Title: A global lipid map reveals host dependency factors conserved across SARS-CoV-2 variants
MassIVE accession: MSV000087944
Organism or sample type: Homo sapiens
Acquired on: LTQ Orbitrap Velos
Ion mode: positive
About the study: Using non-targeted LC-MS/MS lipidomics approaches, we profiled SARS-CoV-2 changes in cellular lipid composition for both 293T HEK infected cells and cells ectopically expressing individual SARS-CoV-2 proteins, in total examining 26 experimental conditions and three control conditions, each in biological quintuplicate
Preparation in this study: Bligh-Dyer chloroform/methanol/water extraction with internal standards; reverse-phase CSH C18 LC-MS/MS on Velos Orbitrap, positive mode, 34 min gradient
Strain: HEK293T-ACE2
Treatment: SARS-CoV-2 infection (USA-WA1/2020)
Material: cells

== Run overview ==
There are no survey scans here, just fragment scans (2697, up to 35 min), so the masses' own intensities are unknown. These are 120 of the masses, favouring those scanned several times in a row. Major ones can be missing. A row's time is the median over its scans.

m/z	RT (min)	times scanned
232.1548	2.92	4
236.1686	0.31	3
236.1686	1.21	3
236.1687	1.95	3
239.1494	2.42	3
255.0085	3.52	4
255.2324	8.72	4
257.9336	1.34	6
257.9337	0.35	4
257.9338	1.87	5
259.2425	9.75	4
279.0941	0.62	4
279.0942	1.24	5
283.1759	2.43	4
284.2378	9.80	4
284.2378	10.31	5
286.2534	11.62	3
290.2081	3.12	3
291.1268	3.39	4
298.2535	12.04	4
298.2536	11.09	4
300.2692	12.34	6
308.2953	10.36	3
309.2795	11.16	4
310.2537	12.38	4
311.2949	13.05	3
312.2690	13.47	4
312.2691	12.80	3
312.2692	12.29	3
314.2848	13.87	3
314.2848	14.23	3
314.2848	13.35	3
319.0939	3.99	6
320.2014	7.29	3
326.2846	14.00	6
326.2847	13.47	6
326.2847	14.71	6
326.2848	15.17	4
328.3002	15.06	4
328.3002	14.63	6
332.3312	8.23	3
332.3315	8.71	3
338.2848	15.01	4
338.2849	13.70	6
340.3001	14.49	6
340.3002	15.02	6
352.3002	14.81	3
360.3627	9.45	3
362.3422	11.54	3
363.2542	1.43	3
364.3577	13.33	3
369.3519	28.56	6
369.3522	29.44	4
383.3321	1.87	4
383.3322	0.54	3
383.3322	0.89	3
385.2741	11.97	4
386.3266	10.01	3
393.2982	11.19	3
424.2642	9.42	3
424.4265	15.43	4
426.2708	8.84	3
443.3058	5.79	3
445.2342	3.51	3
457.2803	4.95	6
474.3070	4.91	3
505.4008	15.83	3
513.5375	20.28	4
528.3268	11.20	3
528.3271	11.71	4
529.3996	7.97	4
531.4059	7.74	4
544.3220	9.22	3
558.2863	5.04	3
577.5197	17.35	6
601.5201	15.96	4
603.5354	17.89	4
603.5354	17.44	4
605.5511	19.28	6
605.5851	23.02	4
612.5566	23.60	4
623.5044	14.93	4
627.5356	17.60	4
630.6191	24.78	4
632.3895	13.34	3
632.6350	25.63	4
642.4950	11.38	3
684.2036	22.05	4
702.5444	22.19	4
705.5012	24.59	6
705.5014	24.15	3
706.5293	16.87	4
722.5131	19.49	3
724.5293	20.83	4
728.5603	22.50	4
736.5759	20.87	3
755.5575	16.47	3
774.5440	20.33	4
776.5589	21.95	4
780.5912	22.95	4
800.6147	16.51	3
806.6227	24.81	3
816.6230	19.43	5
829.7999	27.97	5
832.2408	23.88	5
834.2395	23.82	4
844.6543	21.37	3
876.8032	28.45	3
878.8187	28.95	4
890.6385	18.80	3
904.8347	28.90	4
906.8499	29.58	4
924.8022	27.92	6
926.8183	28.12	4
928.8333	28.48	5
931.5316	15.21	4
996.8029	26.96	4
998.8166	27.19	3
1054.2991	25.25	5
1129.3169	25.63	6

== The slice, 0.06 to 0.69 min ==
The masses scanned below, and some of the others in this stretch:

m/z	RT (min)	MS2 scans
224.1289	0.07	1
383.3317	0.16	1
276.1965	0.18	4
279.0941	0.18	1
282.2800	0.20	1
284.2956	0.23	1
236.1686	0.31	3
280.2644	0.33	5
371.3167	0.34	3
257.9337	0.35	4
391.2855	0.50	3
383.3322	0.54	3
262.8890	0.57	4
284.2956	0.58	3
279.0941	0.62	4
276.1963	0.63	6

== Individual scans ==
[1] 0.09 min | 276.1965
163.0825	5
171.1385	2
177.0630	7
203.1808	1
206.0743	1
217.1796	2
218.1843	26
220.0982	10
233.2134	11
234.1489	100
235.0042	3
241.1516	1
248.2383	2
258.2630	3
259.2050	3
Ion C17H26NO2+, likely [M+H]+ of C17H25NO2; structure open.
Peak assignments:
234.1489 C14H20NO2+ (C3H6 lost)

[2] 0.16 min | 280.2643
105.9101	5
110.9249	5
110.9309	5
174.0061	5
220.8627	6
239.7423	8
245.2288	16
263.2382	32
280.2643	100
Best ion formula, uncertain: C18H34NO+.

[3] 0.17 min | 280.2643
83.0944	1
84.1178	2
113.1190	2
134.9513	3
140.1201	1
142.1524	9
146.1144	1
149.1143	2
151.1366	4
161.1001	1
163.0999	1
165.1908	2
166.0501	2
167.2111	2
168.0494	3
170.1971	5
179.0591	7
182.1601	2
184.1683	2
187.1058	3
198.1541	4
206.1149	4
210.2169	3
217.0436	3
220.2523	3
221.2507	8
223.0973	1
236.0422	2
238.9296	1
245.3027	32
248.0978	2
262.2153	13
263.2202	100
Best ion formula, uncertain: C18H34NO+. This scan alone may not settle the call. Some main peaks are unassigned, so the spectrum may be mixed.

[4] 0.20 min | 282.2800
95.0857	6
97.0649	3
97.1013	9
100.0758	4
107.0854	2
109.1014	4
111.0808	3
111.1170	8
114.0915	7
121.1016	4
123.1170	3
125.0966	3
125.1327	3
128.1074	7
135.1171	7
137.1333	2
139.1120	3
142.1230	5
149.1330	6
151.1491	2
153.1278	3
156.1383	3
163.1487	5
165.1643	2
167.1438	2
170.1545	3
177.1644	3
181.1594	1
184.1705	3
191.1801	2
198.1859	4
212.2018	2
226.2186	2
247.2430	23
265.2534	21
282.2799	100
Tentatively the lipid FA 18:1 amide (C18H35NO, [M+H]+).
Peak assignments:
282.2799 C18H36NO+ precursor
265.2534 C18H33O+ (NH3 lost)
247.2430 C18H31+ (H2O + NH3 lost)
212.2018 C13H26NO+ (C5H10 lost)
198.1859 C12H24NO+ (C6H12 lost)
184.1705 C11H22NO+ (C7H14 lost)
181.1594 C12H21O+
170.1545 C10H20NO+
167.1438 C11H19O+
165.1643 C12H21+
156.1383 C9H18NO+
153.1278 C10H17O+
151.1491 C11H19+
149.1330 C11H17+
142.1230 C8H16NO+
139.1120 C9H15O+
137.1333 C10H17+
135.1171 C10H15+
128.1074 C7H14NO+
125.1327 C9H17+
125.0966 C8H13O+
123.1170 C9H15+
121.1016 C9H13+
114.0915 C6H12NO+
111.1170 C8H15+
111.0808 C7H11O+
109.1014 C8H13+
107.0854 C8H11+
100.0758 C5H10NO+
97.1013 C7H13+
97.0649 C6H9O+
95.0857 C7H11+

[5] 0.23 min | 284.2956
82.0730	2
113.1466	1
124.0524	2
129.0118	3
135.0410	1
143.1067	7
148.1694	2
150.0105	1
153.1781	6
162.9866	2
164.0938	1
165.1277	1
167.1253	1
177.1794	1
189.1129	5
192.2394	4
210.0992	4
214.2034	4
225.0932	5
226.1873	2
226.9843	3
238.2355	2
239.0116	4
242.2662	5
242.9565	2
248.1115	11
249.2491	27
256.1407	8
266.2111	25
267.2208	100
Best ion formula, uncertain: C18H38NO+. Some main peaks are unassigned, so the spectrum may be mixed.

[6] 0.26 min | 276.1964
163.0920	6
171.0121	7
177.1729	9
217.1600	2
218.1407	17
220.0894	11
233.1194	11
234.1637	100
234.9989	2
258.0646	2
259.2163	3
Best ion formula, uncertain: C17H26NO2+. This scan alone may not settle the call.

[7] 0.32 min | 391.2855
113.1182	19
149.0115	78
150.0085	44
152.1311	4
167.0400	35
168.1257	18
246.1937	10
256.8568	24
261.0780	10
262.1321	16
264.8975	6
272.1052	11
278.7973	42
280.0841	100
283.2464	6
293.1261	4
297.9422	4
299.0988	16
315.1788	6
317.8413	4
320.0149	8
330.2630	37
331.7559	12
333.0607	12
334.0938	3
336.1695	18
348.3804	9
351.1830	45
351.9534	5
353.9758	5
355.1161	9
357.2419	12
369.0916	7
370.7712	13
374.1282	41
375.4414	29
Best ion formula, uncertain: C24H39O4+. This scan alone may not settle the call. Some main peaks are unassigned, so the spectrum may be mixed.

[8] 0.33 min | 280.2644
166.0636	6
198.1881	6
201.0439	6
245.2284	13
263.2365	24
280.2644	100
Composition C18H34NO+; not identified further.

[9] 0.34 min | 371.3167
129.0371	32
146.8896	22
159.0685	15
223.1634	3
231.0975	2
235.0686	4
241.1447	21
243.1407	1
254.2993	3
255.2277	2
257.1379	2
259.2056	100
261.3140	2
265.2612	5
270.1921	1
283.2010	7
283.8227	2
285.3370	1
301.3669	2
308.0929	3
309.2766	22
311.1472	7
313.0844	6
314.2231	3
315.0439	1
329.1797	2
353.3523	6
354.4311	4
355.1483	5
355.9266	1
Best ion formula, uncertain: C22H43O4+. This scan alone may not settle the call. Some main peaks are unassigned, so the spectrum may be mixed.

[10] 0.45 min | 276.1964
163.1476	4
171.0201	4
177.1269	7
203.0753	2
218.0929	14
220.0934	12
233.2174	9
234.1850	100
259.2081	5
Best ion formula, uncertain: C17H26NO2+. This scan alone may not settle the call.
Peak assignments:
234.1850 C15H24NO+ (C2H2O lost)
177.1269 C12H17O+ (C5H9NO lost)

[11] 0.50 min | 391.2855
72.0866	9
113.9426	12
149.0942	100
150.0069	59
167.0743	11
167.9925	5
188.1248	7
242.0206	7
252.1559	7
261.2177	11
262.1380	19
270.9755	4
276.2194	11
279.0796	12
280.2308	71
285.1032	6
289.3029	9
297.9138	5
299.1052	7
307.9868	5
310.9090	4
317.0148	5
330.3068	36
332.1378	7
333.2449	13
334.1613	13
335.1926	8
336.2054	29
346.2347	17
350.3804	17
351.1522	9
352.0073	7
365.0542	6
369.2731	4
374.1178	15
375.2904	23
Best ion formula, uncertain: C24H39O4+. This scan alone may not settle the call. Some main peaks are unassigned, so the spectrum may be mixed.

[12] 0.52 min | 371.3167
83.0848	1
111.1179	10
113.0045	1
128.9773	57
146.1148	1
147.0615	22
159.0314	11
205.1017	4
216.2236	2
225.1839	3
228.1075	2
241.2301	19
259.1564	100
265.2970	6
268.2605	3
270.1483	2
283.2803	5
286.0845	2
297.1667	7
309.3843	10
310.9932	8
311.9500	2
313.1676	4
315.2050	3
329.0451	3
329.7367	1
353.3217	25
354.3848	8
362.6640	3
Best ion formula, uncertain: C22H43O4+. This scan alone may not settle the call. Some main peaks are unassigned, so the spectrum may be mixed.

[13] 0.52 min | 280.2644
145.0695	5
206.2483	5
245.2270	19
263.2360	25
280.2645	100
Best ion formula, uncertain: C18H34NO+.

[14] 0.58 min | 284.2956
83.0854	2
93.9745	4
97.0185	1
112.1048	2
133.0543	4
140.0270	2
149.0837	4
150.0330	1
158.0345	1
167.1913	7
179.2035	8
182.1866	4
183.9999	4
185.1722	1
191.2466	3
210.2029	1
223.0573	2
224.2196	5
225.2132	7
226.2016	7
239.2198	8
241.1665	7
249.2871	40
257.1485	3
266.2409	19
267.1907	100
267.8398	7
Best ion formula, uncertain: C18H38NO+. Some main peaks are unassigned, so the spectrum may be mixed.

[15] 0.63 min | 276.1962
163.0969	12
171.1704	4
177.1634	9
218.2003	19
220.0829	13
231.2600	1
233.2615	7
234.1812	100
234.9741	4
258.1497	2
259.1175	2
Best ion formula, uncertain: C17H26NO2+. Some main peaks are unassigned, so the spectrum may be mixed.

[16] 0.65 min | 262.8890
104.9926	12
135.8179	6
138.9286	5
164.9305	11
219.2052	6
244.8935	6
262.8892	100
Reads as inorganic or metal-containing ion.

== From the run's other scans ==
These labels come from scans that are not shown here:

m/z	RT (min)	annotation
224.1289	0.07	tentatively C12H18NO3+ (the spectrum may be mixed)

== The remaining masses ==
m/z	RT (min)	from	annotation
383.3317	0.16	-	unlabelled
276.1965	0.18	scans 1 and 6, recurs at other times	probably C17H25NO2 [M+H]+ (perhaps background, or a peak's tail)
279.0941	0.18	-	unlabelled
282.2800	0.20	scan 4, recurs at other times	tentatively FA 18:1 amide, C18H35NO [M+H]+, usually a lab contaminant (perhaps background, or a peak's tail)
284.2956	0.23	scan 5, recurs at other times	tentatively C18H38NO+ (the spectrum may be mixed) (perhaps background, or a peak's tail)
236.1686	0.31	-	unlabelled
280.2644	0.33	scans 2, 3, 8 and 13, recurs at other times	tentatively C18H34NO+ (perhaps background, or a peak's tail)
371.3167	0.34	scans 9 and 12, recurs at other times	tentatively C22H43O4+ (the spectrum may be mixed) (perhaps background, or a peak's tail)
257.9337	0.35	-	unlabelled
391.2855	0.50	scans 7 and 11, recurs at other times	tentatively C24H39O4+ (the spectrum may be mixed) (perhaps background, or a peak's tail)
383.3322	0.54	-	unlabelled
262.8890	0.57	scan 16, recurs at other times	probably an inorganic or metal-containing ion (perhaps background, or a peak's tail)
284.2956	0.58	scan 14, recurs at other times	tentatively C18H38NO+ (the spectrum may be mixed) (perhaps background, or a peak's tail)
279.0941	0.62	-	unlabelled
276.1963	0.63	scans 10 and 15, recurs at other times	tentatively C17H26NO2+ (perhaps background, or a peak's tail)